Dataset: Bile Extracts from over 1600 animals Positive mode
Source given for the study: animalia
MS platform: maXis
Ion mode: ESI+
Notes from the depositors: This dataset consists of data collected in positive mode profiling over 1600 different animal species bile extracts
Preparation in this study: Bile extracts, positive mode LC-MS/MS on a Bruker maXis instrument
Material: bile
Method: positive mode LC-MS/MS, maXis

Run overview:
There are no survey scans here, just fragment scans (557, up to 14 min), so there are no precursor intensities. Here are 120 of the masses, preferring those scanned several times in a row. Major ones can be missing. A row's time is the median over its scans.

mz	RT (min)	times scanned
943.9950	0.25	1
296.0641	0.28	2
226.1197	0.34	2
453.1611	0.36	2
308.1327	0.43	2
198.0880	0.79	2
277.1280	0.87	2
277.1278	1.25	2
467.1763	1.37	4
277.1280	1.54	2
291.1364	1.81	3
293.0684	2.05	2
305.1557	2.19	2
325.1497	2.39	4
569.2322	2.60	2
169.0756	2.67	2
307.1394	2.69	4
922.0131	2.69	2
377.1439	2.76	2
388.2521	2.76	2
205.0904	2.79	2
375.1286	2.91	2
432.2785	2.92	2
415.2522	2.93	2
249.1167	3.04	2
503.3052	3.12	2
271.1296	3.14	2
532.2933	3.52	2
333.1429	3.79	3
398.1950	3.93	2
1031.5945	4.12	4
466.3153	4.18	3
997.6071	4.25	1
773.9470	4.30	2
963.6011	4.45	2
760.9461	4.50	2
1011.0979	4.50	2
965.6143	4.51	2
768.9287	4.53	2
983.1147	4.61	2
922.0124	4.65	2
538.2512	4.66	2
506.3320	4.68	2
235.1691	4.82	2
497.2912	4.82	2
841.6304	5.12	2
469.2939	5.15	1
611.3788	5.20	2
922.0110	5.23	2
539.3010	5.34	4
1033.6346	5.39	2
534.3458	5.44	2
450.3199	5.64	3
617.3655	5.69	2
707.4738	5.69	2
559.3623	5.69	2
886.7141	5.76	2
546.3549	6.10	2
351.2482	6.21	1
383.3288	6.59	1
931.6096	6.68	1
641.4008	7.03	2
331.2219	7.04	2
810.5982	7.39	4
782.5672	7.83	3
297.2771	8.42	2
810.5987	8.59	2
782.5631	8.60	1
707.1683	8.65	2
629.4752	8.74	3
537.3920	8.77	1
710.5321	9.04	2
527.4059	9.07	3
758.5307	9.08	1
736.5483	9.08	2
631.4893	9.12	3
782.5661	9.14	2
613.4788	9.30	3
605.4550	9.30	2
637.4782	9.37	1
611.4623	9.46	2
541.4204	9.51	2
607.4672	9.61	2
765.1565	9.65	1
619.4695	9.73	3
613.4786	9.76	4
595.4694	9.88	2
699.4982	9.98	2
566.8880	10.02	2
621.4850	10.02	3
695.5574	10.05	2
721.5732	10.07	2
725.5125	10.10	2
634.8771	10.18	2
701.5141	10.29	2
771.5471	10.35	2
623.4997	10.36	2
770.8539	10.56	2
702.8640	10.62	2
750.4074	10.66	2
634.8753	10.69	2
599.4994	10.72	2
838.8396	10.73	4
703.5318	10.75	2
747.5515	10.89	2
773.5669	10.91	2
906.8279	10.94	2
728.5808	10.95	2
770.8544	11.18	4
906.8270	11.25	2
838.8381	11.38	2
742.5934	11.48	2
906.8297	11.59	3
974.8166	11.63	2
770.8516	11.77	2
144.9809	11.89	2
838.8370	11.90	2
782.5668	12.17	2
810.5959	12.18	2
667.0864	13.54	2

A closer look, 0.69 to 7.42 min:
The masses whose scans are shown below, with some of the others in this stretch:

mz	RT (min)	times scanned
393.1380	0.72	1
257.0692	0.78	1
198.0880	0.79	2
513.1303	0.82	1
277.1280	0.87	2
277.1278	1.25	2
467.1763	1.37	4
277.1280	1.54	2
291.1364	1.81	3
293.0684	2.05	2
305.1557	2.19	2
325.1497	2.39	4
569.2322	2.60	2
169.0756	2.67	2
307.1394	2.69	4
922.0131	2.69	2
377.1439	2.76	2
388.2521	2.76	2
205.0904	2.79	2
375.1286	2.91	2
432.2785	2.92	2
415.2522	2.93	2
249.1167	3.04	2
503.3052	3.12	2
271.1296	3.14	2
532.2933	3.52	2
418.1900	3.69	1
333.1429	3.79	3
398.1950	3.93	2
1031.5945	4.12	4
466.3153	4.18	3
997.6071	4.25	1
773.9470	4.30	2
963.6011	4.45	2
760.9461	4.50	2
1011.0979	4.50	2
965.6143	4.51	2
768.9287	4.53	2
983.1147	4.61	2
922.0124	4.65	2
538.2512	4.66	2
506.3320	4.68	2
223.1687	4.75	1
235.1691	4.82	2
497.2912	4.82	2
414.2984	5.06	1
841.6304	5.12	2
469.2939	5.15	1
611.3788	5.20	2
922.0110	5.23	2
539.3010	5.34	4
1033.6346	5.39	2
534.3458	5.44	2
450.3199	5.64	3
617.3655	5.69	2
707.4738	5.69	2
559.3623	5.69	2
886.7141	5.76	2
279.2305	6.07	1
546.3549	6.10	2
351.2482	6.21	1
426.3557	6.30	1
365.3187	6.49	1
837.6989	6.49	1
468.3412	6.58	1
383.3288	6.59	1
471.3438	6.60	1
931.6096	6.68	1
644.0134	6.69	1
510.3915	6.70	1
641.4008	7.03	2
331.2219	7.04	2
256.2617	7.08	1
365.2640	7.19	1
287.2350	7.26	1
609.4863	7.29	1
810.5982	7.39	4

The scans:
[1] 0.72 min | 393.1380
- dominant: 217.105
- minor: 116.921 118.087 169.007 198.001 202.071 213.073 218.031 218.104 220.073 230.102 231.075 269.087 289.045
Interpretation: Neutral losses: C6H8O6 to 217.105. Low-mass fragments fit 118.087 C5H12NO2+. Formula: undetermined. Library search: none.

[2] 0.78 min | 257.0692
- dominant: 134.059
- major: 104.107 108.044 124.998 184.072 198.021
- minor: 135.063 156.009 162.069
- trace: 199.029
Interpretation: Tentative formulas, best first: C9H13N4O3S+ 0.57. Top candidate: [M+H]+ of C9H12N4O3S. Assuming C9H13N4O3S+: fragments: 198.021 C8H8NO3S+, 134.059 C8H8NO+, 124.998 C4HN2O3+, 108.044 C6H6NO+. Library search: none.

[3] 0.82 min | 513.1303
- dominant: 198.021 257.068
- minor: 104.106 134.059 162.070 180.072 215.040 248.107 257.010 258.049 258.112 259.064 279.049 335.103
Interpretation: Ion formula probably C18H25N8O6S2+. Another ion of the same compound would help confirm this.
Peak assignments: m/z 104.106 C5H14NO+; m/z 134.059 C8H8NO+; m/z 162.070 C5H12N3OS+

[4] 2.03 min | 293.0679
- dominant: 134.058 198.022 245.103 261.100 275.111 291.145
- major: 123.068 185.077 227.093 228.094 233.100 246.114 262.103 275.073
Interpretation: Ion formula probably C12H13N4O3S+. This scan alone may not settle the call.

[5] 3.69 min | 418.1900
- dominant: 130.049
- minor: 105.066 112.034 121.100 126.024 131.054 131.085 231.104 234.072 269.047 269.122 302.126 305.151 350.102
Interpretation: Low-mass fragments fit 131.085 C10H11+, 130.049 C5H8NO3+. Formula: undetermined. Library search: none.

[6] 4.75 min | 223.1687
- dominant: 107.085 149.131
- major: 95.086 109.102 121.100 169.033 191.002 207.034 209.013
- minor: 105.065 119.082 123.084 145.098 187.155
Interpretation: C14H23O2+; most likely C14H22O2 as [M+H]+. No structure assigned.
Candidates for C14H22O2 [M+H]+, with the chance of each: Rishitin, C=C(C)C1CCC2=C(C1)C(C)C(O)C(O)C2: 0.35; Kobusone, CC1(C)CC2C(=O)CCC3OC3(C)CCC21: 0.08; CC(=O)C=C(C)C12OC1(C)CCCC2(C)C: 0.06; CCOC(=O)C1C2CC3C(CC21C)C3(C)C: 0.05; not listed: 0.46
Peak assignments: m/z 95.086 C7H11+; m/z 107.085 C8H11+; m/z 109.102 C8H13+; m/z 121.100 C9H13+; m/z 149.131 C11H17+ loss of C3H6O2

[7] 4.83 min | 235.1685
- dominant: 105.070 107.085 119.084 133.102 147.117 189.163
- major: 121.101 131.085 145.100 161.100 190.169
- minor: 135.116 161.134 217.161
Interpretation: Neutral losses: CH2O2 to 189.163. Tentative formulas, best first: C15H23O2+ 0.92. Assuming C15H23O2+: fragment formulas: 189.163 C14H21+, 145.100 C11H13+, 135.116 C10H15+, 133.102 C10H13+, 131.085 C10H11+, 121.101 C9H13+, 119.084 C9H11+, 107.085 C8H11+, 105.070 C8H9+. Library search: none.

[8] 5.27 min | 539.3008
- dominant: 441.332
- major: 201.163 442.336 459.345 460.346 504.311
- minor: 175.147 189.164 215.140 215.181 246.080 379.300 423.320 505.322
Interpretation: C27H48NaO7S+; most likely C27H48O7S as [M+Na]+. No structure assigned. Likely class: Steroids and steroid derivatives. Another ion of the same compound would help confirm this.
Peak assignments: m/z 175.147 C13H19+; m/z 189.164 C14H21+; m/z 201.163 C15H21+; m/z 215.140 C13H20NaO+; m/z 215.181 C13H27S+; m/z 441.332 C27H46NaO3+ loss of H2O4S; m/z 459.345 C27H48NaO4+ loss of SO3

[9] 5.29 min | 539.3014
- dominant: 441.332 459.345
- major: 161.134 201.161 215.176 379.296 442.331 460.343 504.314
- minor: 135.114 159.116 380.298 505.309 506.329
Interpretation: Ion formula probably C27H48NaO7S+. This scan alone may not settle the call.
Peak assignments: m/z 159.116 C12H15+; m/z 161.134 C9H21S+; m/z 441.332 C27H46NaO3+ loss of H2O4S; m/z 459.345 C27H48NaO4+ loss of SO3; m/z 505.309 C27H46NaO7+ loss of H2S

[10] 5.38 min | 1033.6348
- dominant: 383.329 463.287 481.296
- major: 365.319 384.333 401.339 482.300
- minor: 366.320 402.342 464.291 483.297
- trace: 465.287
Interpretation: Ion formula probably C54H97O14S2+.
Peak assignments: m/z 365.319 C27H41+; m/z 383.329 C27H43O+; m/z 401.339 C27H45O2+; m/z 465.287 C23H45O7S+

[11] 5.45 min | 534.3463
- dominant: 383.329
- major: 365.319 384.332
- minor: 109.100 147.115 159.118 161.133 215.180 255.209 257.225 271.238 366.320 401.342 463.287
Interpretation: Ion formula probably C27H52NO7S+. This scan alone may not settle the call.

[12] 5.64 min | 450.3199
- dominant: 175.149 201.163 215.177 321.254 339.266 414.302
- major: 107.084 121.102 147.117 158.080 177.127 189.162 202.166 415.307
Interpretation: Ion formula C26H44NO5+; adduct and structure open. Likely class: Steroids and steroid derivatives.
Peak assignments: m/z 107.084 C8H11+; m/z 147.117 C11H15+; m/z 158.080 C7H12NO3+; m/z 177.127 C12H17O+; m/z 189.162 C14H21+; m/z 201.163 C15H21+; m/z 215.177 C16H23+; m/z 339.266 C24H35O+

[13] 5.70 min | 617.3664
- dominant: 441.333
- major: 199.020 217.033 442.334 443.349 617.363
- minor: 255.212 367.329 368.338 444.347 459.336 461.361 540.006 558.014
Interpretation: C33H54NaO9+; most likely C33H54O9 as [M+Na]+. No structure assigned. This scan alone may not settle the call.
Peak assignments: m/z 199.020 C6H8NaO6+; m/z 217.033 C8H9O7+; m/z 617.363 precursor

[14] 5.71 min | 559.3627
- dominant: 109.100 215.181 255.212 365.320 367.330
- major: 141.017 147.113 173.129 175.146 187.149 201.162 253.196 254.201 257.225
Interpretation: Ion formula probably C33H51O7+.

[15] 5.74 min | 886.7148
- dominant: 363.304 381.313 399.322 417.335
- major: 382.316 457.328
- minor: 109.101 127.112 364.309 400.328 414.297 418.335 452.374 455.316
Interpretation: Ion formula probably C54H96NO8+. Likely class: Steroids and steroid derivatives. Another ion of the same compound would help confirm this.
Peak assignments: m/z 109.101 C8H13+; m/z 127.112 C8H15O+; m/z 363.304 C27H39+; m/z 381.313 C27H41O+; m/z 399.322 C27H43O2+; m/z 414.297 C26H40NO3+; m/z 417.335 C27H45O3+; m/z 452.374 C27H50NO4+; m/z 455.316 C29H43O4+; m/z 457.328 C29H45O4+

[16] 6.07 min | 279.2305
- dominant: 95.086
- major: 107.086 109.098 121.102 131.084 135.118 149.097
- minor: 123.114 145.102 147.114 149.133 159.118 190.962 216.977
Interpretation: Ion formula C18H31O2+; adduct and structure open. This scan alone may not settle the call.

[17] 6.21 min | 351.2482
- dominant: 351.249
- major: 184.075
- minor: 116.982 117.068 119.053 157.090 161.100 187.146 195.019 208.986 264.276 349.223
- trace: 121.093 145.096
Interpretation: Low-mass fragments fit 145.096 C6H13N2O2+. Formula: undetermined. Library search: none.

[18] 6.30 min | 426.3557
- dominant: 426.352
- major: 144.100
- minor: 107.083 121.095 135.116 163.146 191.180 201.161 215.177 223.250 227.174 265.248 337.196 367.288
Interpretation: Low-mass fragments fit 135.116 C10H15+. Formula: undetermined. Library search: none.

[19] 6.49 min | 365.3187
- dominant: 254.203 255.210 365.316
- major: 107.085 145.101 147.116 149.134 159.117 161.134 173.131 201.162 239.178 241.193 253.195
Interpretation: Ion formula probably C27H41+. Possibly formed in the source.
Peak assignments: m/z 107.085 C8H11+; m/z 145.101 C11H13+; m/z 147.116 C11H15+; m/z 159.117 C12H15+; m/z 173.131 C13H17+; m/z 201.162 C15H21+; m/z 239.178 C18H23+; m/z 241.193 C18H25+; m/z 253.195 C19H25+; m/z 254.203 C19H26+•; m/z 255.210 C19H27+; m/z 365.316 precursor

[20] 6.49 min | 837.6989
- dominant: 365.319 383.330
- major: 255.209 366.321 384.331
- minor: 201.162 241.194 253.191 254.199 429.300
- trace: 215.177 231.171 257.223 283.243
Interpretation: Ion formula probably C54H93O6+. Another ion of the same compound would help confirm this.
Peak assignments: m/z 201.162 C15H21+; m/z 241.194 C18H25+; m/z 255.209 C19H27+; m/z 283.243 C21H31+; m/z 365.319 C27H41+; m/z 383.330 C27H43O+; m/z 429.300 C27H41O4+

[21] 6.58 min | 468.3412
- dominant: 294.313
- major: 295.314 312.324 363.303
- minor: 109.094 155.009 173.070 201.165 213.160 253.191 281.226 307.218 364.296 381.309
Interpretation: Tentatively the lipid LPE O-18:0 (C23H50NO6P, [M+H]+). This scan alone may not settle the call.
Peak assignments: m/z 155.009 C3H8O5P+; m/z 253.191 C12H30O3P+; m/z 294.313 C20H40N+; m/z 312.324 C20H42NO+; m/z 363.303 C20H44O3P+; m/z 364.296 C19H43NO3P+; m/z 381.309 C20H46O4P+ loss of C3H5NO2

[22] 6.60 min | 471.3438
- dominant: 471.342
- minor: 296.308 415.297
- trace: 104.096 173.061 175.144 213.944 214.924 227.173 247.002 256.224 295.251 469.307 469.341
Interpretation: Ion formula probably C30H47O4+. This scan alone may not settle the call.

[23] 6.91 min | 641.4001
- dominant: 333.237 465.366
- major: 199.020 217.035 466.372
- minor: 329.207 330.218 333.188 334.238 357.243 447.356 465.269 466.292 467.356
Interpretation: Ion formula probably C36H58NaO8+.
Peak assignments: m/z 199.020 C6H8NaO6+; m/z 329.207 C19H30NaO3+; m/z 333.237 C19H34NaO3+; m/z 357.243 C23H33O3+; m/z 447.356 C30H48NaO+; m/z 465.366 C30H50NaO2+; m/z 467.356 C24H51O8+

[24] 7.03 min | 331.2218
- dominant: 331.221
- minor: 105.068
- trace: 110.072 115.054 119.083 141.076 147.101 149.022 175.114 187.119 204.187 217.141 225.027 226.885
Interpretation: Ion formula C19H32NaO3+; adduct and structure open. Another ion of the same compound would help confirm this.

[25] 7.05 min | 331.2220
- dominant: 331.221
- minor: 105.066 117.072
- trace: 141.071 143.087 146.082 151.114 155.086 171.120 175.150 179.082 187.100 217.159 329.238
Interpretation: Ion formula probably C19H32NaO3+. Another ion of the same compound would help confirm this.

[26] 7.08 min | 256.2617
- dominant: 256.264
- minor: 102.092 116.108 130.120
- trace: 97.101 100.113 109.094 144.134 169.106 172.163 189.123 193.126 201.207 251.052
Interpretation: Ion formula probably C16H34NO+.

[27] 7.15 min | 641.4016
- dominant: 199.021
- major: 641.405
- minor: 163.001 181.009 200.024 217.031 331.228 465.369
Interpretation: Ion formula probably C36H58NaO8+.
Peak assignments: m/z 163.001 C6H4NaO4+; m/z 181.009 C6H6NaO5+; m/z 199.021 C6H8NaO6+; m/z 217.031 C6H10NaO7+; m/z 331.228 C21H31O3+; m/z 465.369 C30H50NaO2+; m/z 641.405 precursor

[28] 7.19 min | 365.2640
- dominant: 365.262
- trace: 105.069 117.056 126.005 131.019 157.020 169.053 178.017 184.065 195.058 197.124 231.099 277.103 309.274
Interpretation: Ion formula probably C20H38NaO4+. Another ion of the same compound would help confirm this.

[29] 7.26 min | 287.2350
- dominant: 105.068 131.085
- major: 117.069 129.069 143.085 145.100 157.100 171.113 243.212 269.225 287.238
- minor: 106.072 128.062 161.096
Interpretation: Ion formula C20H31O+; adduct and structure open.
Peak assignments: m/z 117.069 C9H9+; m/z 128.062 C10H8+•; m/z 129.069 C10H9+; m/z 131.085 C10H11+; m/z 143.085 C11H11+; m/z 145.100 C11H13+; m/z 157.100 C12H13+; m/z 161.096 C11H13O+; m/z 269.225 C20H29+ loss of H2O; m/z 287.238 precursor

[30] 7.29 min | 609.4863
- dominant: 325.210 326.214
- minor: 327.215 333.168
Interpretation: Ion formula probably C40H65O4+. This scan alone may not settle the call. Much of the strong signal is not assigned to this ion.

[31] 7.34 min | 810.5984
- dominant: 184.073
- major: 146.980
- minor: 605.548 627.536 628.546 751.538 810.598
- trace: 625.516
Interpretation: Likely the lipid PC 38:4 (C46H84NO8P, [M+H]+).
Peak assignments: m/z 184.073 C5H15NO4P+; m/z 605.548 C39H73O4+; m/z 810.598 precursor

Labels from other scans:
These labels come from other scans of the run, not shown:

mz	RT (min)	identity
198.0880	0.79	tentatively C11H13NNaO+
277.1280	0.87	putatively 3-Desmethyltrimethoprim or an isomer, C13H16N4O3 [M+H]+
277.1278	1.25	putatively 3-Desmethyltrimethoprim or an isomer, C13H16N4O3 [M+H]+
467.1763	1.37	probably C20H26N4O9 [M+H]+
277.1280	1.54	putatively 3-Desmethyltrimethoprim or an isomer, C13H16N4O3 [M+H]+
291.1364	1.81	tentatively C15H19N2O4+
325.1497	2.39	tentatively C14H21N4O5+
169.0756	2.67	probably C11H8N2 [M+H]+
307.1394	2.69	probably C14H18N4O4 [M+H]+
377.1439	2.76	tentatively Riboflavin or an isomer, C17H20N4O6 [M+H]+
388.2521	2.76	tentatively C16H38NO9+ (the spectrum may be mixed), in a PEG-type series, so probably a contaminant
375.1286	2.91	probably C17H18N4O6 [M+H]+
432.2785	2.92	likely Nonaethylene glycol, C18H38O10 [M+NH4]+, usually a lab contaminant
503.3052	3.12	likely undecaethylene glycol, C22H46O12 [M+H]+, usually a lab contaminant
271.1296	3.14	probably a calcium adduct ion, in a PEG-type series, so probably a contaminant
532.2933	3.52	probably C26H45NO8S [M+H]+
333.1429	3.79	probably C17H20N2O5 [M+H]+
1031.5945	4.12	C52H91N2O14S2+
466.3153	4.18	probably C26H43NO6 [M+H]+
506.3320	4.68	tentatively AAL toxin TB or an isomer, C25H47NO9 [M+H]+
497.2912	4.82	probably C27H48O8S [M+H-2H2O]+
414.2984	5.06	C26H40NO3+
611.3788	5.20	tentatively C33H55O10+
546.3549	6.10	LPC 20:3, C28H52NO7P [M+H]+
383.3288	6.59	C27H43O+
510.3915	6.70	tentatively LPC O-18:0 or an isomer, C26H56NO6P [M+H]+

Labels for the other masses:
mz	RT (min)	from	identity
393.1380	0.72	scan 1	unknown
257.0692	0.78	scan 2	unknown
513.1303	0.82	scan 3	tentatively C18H25N8O6S2+
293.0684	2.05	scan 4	tentatively C12H13N4O3S+
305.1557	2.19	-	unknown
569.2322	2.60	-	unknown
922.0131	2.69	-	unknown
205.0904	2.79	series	likely an ethoxylated polymer, in a series with steps of C2H4O
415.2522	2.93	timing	probably [M+H]+ of the molecule that gives 432.2785 (likely Nonaethylene glycol), usually a lab contaminant
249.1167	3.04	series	likely an ethoxylated polymer, in a series with steps of C2H4O
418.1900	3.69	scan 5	unknown
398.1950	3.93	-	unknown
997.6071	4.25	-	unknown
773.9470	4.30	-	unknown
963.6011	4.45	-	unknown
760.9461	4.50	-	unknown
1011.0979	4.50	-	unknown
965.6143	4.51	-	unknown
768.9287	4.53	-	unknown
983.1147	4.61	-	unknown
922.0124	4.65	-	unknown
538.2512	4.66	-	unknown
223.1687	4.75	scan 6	probably C14H22O2 [M+H]+
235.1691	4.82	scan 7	unknown
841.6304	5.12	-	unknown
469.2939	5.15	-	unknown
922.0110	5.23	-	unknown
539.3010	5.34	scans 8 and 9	probably C27H48O7S [M+Na]+
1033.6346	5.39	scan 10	tentatively C54H97O14S2+
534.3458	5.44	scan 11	tentatively C27H52NO7S+
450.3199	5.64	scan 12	C26H44NO5+
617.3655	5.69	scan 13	probably C33H54O9 [M+Na]+
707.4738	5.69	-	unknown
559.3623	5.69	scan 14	tentatively C33H51O7+
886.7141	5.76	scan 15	tentatively C54H96NO8+
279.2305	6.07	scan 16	probably C18H31O2+
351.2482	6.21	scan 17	unknown
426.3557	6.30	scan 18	unknown
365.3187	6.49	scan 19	tentatively C27H41+
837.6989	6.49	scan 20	tentatively C54H93O6+
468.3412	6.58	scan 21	tentatively LPE O-18:0, C23H50NO6P [M+H]+
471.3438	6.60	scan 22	tentatively C30H47O4+
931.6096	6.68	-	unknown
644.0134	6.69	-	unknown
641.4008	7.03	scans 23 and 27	tentatively C36H58NaO8+
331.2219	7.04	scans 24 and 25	probably C19H32NaO3+
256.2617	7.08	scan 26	tentatively C16H34NO+
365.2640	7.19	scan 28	tentatively C20H38NaO4+
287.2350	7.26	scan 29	C20H31O+
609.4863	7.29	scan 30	tentatively C40H65O4+ (the spectrum may be mixed)
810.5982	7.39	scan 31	likely PC 38:4, C46H84NO8P [M+H]+

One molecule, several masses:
- At 2.92 min, 2 masses probably come from one molecule, likely Nonaethylene glycol (C18H38O10), usually a lab contaminant: 432.2785 [M+NH4]+ and 415.2522 [M+H]+.